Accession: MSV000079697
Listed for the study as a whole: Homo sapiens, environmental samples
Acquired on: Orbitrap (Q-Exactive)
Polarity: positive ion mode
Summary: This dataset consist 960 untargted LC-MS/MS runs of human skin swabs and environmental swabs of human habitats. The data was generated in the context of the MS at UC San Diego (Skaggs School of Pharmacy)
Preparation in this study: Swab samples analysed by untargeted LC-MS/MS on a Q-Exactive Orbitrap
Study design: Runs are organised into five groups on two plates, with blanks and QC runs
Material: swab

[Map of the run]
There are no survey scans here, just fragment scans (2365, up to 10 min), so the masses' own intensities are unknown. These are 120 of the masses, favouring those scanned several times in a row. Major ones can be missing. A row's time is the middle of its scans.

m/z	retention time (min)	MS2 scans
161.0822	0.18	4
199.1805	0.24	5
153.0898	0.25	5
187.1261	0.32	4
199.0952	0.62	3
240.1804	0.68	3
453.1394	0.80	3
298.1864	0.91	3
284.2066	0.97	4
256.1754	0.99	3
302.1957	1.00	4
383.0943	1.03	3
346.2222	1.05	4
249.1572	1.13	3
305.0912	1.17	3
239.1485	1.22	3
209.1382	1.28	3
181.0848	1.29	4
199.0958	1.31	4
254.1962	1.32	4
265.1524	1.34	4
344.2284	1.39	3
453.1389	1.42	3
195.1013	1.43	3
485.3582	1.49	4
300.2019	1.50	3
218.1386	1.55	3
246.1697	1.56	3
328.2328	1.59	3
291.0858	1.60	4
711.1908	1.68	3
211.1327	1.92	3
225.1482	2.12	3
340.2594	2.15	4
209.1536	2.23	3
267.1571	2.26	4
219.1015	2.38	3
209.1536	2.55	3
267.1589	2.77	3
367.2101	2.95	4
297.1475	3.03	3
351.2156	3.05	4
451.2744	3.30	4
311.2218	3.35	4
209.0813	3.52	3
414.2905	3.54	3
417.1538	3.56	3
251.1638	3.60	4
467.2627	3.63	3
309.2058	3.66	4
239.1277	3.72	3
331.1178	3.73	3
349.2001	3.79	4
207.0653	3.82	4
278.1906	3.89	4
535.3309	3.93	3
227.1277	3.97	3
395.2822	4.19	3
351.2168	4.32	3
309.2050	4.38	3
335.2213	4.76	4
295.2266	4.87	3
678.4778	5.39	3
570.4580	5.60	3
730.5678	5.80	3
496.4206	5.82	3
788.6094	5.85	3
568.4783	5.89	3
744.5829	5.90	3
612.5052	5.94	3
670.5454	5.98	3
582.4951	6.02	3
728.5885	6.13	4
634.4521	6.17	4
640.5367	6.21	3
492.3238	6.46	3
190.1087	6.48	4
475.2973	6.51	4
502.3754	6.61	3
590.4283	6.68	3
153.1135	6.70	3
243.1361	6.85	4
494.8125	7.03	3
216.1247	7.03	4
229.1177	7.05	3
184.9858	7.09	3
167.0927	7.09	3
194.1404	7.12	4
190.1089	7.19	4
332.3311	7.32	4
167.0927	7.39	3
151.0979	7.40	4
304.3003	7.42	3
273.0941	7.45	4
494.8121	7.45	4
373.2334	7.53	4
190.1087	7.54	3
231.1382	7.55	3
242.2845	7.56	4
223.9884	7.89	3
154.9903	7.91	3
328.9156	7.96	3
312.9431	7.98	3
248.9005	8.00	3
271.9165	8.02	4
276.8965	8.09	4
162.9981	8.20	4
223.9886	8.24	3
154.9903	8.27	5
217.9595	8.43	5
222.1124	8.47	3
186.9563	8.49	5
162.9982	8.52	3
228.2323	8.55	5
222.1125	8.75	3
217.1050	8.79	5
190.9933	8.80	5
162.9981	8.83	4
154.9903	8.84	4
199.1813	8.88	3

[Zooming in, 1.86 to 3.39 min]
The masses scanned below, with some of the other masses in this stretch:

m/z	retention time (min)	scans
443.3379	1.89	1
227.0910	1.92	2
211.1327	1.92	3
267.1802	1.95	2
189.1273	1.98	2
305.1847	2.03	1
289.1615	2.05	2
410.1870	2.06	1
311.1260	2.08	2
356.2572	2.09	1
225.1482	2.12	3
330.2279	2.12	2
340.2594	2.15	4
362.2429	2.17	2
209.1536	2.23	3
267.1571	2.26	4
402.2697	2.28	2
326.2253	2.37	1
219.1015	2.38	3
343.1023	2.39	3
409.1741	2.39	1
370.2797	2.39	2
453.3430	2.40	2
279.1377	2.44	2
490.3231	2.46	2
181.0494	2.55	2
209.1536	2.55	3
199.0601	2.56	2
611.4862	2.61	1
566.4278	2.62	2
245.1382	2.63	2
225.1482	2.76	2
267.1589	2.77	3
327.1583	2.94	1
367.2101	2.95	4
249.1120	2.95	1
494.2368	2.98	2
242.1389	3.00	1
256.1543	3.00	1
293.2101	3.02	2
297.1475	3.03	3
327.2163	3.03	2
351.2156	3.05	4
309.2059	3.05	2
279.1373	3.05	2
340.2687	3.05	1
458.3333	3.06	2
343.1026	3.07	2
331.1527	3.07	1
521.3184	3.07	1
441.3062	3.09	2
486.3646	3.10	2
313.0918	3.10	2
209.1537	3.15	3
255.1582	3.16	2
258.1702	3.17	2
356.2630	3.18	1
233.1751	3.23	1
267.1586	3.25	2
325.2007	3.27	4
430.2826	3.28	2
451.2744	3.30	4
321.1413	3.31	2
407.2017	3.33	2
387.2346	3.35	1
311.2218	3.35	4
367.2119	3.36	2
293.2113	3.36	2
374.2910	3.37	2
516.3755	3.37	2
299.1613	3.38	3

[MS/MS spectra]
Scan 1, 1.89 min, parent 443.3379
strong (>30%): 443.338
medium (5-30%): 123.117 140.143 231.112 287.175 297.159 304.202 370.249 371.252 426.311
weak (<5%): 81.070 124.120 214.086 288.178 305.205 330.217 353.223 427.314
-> Best ion formula, uncertain: C26H43N4O2+. (p = 0.74).
Peaks: 81.070: C6H9+ | 123.117: C9H15+ | 140.143: C9H18N+ | 214.086: C13H12NO2+ | 231.112: C13H15N2O2+ | 287.175: C17H23N2O2+ | 304.202: C17H26N3O2+ | 330.217: C19H28N3O2+ | 370.249: C22H32N3O2+ loss of C4H11N | 426.311: C26H40N3O2+ loss of NH3 | 443.338: C26H43N4O2+ (precursor)

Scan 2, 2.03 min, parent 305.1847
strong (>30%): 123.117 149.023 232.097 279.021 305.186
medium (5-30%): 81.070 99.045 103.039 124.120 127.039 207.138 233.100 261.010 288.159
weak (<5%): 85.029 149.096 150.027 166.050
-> Tentatively CC1(C)CC(NC(=O)c2ccc3c(c2)OCO3)CC(C)(C)N1 (C17H24N2O3, [M+H]+). (p = 0.66).
Ranked candidates for C17H24N2O3 [M+H]+: CC1(C)CC(NC(=O)c2ccc3c(c2)OCO3)CC(C)(C)N1, p=66% | not listed, p=34%
Peaks: 81.070: C6H9+ | 85.029: C4H5O2+ | 99.045: C5H7O2+ | 103.039: C4H7O3+ | 123.117: C9H15+ | 127.039: C6H7O3+ | 149.023: C8H5O3+ | 149.096: C10H13O+ | 166.050: C8H8NO3+ | 207.138: C13H19O2+ loss of C4H6N2O | 232.097: C13H14NO3+ loss of C4H11N | 288.159: C17H22NO3+ loss of NH3 | 305.186: C17H25N2O3+ (precursor)

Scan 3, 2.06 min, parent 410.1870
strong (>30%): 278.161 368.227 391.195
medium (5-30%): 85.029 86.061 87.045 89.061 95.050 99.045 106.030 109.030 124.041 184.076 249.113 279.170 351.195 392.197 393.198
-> Small ions: 99.045 C5H7O2+. Formula: undetermined. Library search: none.

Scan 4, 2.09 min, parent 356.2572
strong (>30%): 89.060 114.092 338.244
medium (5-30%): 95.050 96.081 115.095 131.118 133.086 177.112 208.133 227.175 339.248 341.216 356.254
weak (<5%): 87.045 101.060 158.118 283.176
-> Small ions: 114.092 C6H12NO+, 96.081 C6H10N+, 95.050 C6H7O+, 89.060 C4H9O2+. Possible markers: 89.060 (polyethylene glycol unit). Formula: undetermined. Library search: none.

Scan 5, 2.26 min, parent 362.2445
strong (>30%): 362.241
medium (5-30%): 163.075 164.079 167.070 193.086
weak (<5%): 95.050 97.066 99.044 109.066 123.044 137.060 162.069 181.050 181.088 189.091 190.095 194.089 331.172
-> Small ions: 99.044 C5H7O2+. Formula: undetermined. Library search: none.

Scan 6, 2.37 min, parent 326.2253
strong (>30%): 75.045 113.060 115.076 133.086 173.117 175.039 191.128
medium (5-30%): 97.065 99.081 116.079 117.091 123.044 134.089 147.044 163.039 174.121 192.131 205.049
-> Best ion formula, uncertain: C15H33O7+. The selected precursor is its M+1 isotope peak. (p = 0.70)

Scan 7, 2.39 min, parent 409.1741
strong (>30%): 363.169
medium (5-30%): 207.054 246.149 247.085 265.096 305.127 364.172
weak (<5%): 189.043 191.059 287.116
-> Losses from the precursor: CH2O2 to 363.169. Formula: undetermined. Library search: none.

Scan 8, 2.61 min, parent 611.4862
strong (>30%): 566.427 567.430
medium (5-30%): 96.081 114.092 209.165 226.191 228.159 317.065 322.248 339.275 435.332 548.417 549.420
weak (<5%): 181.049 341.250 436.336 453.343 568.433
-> Losses from the precursor: C2H7N to 566.427. Small ions: 114.092 C6H12NO+, 96.081 C6H10N+. Formula: undetermined. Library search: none.

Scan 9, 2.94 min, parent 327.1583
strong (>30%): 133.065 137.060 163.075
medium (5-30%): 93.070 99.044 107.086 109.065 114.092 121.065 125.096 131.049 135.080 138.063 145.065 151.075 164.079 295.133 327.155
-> Ion formula C20H23O4+; adduct and structure open. (p = 1.00).
Peaks: 93.070: C7H9+ | 99.044: C5H7O2+ | 107.086: C8H11+ | 109.065: C7H9O+ | 121.065: C8H9O+ | 125.096: C8H13O+ | 131.049: C9H7O+ | 133.065: C9H9O+ | 135.080: C9H11O+ | 137.060: C8H9O2+ | 145.065: C10H9O+ | 151.075: C9H11O2+ | 163.075: C10H11O2+ | 295.133: C19H19O3+ loss of CH4O

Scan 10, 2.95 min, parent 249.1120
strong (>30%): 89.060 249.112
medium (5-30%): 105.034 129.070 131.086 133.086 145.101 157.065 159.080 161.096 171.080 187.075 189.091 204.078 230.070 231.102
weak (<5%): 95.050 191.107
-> Ion formula C14H17O4+; adduct and structure open. (p = 0.99).
Peaks: 95.050: C6H7O+ | 105.034: C7H5O+ | 129.070: C10H9+ | 131.086: C10H11+ | 145.101: C11H13+ | 157.065: C11H9O+ loss of C3H8O3 | 159.080: C11H11O+ loss of C3H6O3 | 161.096: C11H13O+ loss of C3H4O3 | 171.080: C12H11O+ loss of C2H6O3 | 187.075: C12H11O2+ loss of C2H6O2 | 189.091: C12H13O2+ loss of C2H4O2 | 191.107: C12H15O2+ loss of C2H2O2 | 204.078: C12H12O3+• | 231.102: C14H15O3+ loss of H2O | 249.112: C14H17O4+ (precursor)

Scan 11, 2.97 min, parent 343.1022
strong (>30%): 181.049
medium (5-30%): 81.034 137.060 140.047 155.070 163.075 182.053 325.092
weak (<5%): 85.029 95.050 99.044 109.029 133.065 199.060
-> Ion formula C15H19O9+; adduct and structure open. (p = 1.00).
Peaks: 81.034: C5H5O+ | 85.029: C4H5O2+ | 137.060: C8H9O2+ | 155.070: C8H11O3+ | 163.075: C10H11O2+ | 181.049: C9H9O4+ | 325.092: C15H17O8+ loss of H2O

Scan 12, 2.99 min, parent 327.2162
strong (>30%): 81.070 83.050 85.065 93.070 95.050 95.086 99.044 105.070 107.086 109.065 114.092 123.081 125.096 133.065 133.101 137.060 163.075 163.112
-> C18H31O5+; most likely C18H30O5 as [M+H]+. No structure assigned. (p = 0.95).
Peaks: 81.070: C6H9+ | 83.050: C5H7O+ | 85.065: C5H9O+ | 93.070: C7H9+ | 95.050: C6H7O+ | 95.086: C7H11+ | 99.044: C5H7O2+ | 105.070: C8H9+ | 107.086: C8H11+ | 109.065: C7H9O+ | 123.081: C8H11O+ | 125.096: C8H13O+ | 133.065: C9H9O+ | 133.101: C10H13+ | 137.060: C8H9O2+ | 163.075: C10H11O2+ | 163.112: C11H15O+

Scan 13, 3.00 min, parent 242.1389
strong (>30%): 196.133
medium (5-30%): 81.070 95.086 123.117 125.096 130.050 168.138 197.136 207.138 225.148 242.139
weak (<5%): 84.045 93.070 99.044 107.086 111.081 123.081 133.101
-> C12H20NO4+; most likely C12H19NO4 as [M+H]+. No structure assigned. (p = 0.80).
Ranked candidates for C12H19NO4 [M+H]+: CCC(C)(C)C(=O)C(=O)N1CCCC1C(=O)O, p=7% | CCCCCCC(=O)N1C(=O)CCC1C(=O)O (in silico), p=4% | not listed, p=89%
Peaks: 81.070: C6H9+ | 84.045: C4H6NO+ | 95.086: C7H11+ | 111.081: C7H11O+ | 123.081: C8H11O+ | 123.117: C9H15+ | 125.096: C8H13O+ | 130.050: C5H8NO3+ | 168.138: C10H18NO+ loss of C2H2O3 | 196.133: C11H18NO2+ loss of CH2O2 | 242.139: C12H20NO4+ (precursor)

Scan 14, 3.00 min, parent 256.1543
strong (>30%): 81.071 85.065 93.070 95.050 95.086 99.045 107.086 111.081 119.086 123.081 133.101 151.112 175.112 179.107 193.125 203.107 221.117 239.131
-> Ion formula C13H22NO4+; adduct and structure open. (p = 0.93).
Peaks: 81.071: C6H9+ | 85.065: C5H9O+ | 93.070: C7H9+ | 95.050: C6H7O+ | 95.086: C7H11+ | 99.045: C5H7O2+ | 107.086: C8H11+ | 111.081: C7H11O+ | 119.086: C9H11+ | 123.081: C8H11O+ | 133.101: C10H13+ | 151.112: C10H15O+ | 175.112: C12H15O+ | 179.107: C11H15O2+ loss of C2H7NO2 | 203.107: C13H15O2+ loss of 2 H2O + NH3 | 221.117: C13H17O3+ loss of H2O + NH3

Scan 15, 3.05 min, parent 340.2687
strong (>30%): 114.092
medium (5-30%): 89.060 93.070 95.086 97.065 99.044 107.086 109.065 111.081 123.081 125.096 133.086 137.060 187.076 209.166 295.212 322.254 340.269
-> Best ion formula, uncertain: C16H38NO6+. The call may need more than this one scan. (p = 0.66).
Peaks: 89.060: C4H9O2+ | 93.070: C7H9+ | 95.086: C7H11+ | 97.065: C6H9O+ | 99.044: C5H7O2+ | 107.086: C8H11+ | 109.065: C7H9O+ | 111.081: C7H11O+ | 123.081: C8H11O+ | 125.096: C8H13O+ | 133.086: C6H13O3+ | 137.060: C8H9O2+ | 295.212: C14H31O6+ loss of C2H7N | 340.269: C16H38NO6+ (precursor)

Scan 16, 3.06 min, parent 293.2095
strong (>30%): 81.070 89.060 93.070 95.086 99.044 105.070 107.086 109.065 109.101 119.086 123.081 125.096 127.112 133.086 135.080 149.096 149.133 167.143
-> Ion formula C18H29O3+; adduct and structure open. (p = 1.00).
Peaks: 81.070: C6H9+ | 93.070: C7H9+ | 95.086: C7H11+ | 99.044: C5H7O2+ | 105.070: C8H9+ | 107.086: C8H11+ | 109.065: C7H9O+ | 109.101: C8H13+ | 119.086: C9H11+ | 123.081: C8H11O+ | 125.096: C8H13O+ | 127.112: C8H15O+ | 135.080: C9H11O+ | 149.096: C10H13O+ | 149.133: C11H17+ | 167.143: C11H19O+

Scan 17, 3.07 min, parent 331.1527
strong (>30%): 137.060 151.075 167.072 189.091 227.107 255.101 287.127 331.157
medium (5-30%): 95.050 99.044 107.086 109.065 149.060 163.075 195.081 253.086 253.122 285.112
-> C19H23O5+; most likely C19H22O5 as [M+H]+. No structure assigned. (p = 0.93).
Peaks: 95.050: C6H7O+ | 99.044: C5H7O2+ | 107.086: C8H11+ | 109.065: C7H9O+ | 137.060: C8H9O2+ | 149.060: C9H9O2+ | 151.075: C9H11O2+ | 163.075: C10H11O2+ | 189.091: C12H13O2+ | 195.081: C14H11O+ | 227.107: C15H15O2+ | 253.086: C16H13O3+ | 253.122: C17H17O2+ loss of C2H6O3 | 255.101: C16H15O3+ loss of C3H8O2 | 285.112: C17H17O4+ loss of C2H6O | 287.127: C17H19O4+ loss of C2H4O | 331.157: C19H23O5+ (precursor)

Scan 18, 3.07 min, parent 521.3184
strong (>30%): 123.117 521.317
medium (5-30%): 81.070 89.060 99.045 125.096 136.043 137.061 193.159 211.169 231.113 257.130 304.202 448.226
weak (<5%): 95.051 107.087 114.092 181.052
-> Small ions: 125.096 C8H13O+, 123.117 C9H15+, 114.092 C6H12NO+, 99.045 C5H7O2+, 89.060 C4H9O2+, 81.070 C6H9+. Possible markers: 89.060 (polyethylene glycol unit). Formula: undetermined. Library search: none.

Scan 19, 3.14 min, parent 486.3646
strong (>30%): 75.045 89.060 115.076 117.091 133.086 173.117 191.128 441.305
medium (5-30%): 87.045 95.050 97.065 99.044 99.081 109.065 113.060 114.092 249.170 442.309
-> Best ion formula, uncertain: C23H52NO9+. (p = 0.65).
Peaks: 75.045: C3H7O2+ | 87.045: C4H7O2+ | 89.060: C4H9O2+ | 95.050: C6H7O+ | 97.065: C6H9O+ | 99.044: C5H7O2+ | 99.081: C6H11O+ | 109.065: C7H9O+ | 113.060: C6H9O2+ | 115.076: C6H11O2+ | 117.091: C6H13O2+ | 133.086: C6H13O3+ | 173.117: C9H17O3+ | 191.128: C9H19O4+ | 249.170: C12H25O5+ | 441.305: C21H45O9+ loss of C2H7N

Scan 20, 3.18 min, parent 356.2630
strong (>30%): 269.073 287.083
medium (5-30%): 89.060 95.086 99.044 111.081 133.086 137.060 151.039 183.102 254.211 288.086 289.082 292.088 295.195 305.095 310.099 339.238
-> Best ion formula, uncertain: C16H38NO7+. Much of the strong signal is not assigned to this ion.

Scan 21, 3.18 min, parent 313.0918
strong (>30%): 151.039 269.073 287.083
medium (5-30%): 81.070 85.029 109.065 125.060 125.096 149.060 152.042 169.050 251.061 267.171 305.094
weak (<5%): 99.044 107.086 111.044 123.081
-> Ion formula C14H17O8+; adduct and structure open. Much of the strong signal is not assigned to this ion.

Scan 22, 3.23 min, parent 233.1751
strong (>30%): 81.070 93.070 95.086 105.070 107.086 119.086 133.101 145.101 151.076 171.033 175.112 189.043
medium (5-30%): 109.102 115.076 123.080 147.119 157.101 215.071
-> Best ion formula, uncertain: C12H25O4+. The call may need more than this one scan.

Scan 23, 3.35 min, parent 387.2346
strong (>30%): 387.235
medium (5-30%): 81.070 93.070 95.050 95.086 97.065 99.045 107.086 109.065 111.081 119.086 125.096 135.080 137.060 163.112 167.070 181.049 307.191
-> C18H36NaO7+; most likely C18H36O7 as [M+Na]+. No structure assigned. This ion alone may not settle the call. (p = 0.70).
Peaks: 81.070: C6H9+ | 93.070: C7H9+ | 95.050: C6H7O+ | 95.086: C7H11+ | 97.065: C6H9O+ | 99.045: C5H7O2+ | 107.086: C8H11+ | 109.065: C7H9O+ | 111.081: C7H11O+ | 119.086: C9H11+ | 125.096: C8H13O+ | 135.080: C9H11O+ | 137.060: C8H9O2+ | 163.112: C11H15O+ | 167.070: C9H11O3+ | 387.235: C18H36NaO7+ (precursor)

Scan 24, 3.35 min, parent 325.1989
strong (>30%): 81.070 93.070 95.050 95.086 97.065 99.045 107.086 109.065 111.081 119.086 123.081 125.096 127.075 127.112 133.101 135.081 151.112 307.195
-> C18H29O5+; most likely C18H28O5 as [M+H]+. No structure assigned. (p = 0.87).
Peaks: 81.070: C6H9+ | 93.070: C7H9+ | 95.050: C6H7O+ | 95.086: C7H11+ | 97.065: C6H9O+ | 99.045: C5H7O2+ | 107.086: C8H11+ | 109.065: C7H9O+ | 111.081: C7H11O+ | 119.086: C9H11+ | 123.081: C8H11O+ | 125.096: C8H13O+ | 127.075: C7H11O2+ | 127.112: C8H15O+ | 133.101: C10H13+ | 135.081: C9H11O+ | 151.112: C10H15O+

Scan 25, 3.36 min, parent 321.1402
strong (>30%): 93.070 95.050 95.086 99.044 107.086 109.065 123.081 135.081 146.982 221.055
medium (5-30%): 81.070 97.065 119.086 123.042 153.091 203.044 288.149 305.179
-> Small ions: 119.086 C9H11+, 109.065 C7H9O+, 107.086 C8H11+, 99.044 C5H7O2+, 97.065 C6H9O+, 95.086 C7H11+, 95.050 C6H7O+, 93.070 C7H9+, 81.070 C6H9+. Formula: undetermined. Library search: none.

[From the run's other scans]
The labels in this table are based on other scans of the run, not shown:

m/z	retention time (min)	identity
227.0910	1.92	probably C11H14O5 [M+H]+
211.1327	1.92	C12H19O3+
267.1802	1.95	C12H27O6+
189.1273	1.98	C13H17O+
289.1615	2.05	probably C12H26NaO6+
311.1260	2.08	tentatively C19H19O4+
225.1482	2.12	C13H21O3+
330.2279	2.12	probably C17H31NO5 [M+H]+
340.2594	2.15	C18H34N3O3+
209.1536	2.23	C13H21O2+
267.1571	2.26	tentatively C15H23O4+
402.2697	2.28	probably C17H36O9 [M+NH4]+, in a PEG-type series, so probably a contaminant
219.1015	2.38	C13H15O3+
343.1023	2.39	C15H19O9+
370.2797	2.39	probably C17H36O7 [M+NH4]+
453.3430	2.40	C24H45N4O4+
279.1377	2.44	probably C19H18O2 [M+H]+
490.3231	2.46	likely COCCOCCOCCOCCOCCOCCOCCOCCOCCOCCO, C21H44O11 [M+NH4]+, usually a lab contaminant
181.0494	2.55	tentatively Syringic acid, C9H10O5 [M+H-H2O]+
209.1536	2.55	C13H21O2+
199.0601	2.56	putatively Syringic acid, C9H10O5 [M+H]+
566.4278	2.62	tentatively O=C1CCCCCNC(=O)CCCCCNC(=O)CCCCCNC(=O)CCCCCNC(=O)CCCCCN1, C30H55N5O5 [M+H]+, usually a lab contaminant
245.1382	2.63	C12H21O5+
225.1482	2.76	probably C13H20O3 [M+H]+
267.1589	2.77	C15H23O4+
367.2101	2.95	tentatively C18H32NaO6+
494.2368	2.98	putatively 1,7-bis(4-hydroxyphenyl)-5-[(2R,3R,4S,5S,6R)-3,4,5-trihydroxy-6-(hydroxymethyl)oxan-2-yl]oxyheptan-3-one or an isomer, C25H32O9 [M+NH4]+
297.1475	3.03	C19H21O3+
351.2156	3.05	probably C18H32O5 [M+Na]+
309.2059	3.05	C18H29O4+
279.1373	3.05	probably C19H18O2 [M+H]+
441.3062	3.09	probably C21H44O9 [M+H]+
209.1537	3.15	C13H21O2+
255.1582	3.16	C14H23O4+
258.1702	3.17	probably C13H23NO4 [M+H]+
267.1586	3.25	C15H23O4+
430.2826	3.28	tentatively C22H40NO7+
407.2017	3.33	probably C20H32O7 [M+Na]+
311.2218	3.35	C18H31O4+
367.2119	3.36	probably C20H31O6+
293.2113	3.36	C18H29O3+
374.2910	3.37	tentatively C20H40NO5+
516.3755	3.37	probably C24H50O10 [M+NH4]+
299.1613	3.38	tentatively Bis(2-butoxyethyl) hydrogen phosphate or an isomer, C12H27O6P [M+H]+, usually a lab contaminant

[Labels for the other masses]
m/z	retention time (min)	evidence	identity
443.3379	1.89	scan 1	tentatively C26H43N4O2+
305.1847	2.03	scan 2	tentatively CC1(C)CC(NC(=O)c2ccc3c(c2)OCO3)CC(C)(C)N1, C17H24N2O3 [M+H]+
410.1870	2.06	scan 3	unlabelled
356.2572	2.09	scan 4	unlabelled
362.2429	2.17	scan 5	unlabelled
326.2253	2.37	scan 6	perhaps an isotope peak of C15H33O7+
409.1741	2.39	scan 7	unlabelled
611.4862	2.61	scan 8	unlabelled
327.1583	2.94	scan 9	C20H23O4+
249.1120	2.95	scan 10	C14H17O4+
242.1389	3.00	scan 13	probably C12H19NO4 [M+H]+
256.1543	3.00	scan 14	C13H22NO4+
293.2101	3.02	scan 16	C18H29O3+
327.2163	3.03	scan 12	probably C18H30O5 [M+H]+
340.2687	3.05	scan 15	tentatively C16H38NO6+
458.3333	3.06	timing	probably [M+NH4]+ of the molecule that gives 441.3062 (C21H44O9)
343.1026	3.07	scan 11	C15H19O9+
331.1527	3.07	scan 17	probably C19H22O5 [M+H]+
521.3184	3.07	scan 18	unlabelled
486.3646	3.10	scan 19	tentatively C23H52NO9+
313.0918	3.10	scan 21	probably C14H17O8+ (the spectrum may be mixed)
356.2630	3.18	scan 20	tentatively C16H38NO7+ (the spectrum may be mixed)
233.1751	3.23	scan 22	tentatively C12H25O4+
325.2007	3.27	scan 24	probably C18H28O5 [M+H]+
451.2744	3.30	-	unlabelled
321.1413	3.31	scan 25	unlabelled
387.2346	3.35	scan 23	probably C18H36O7 [M+Na]+

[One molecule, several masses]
- At 3.09 min, 2 masses probably come from one molecule, C21H44O9: 441.3062 [M+H]+ and 458.3333 [M+NH4]+.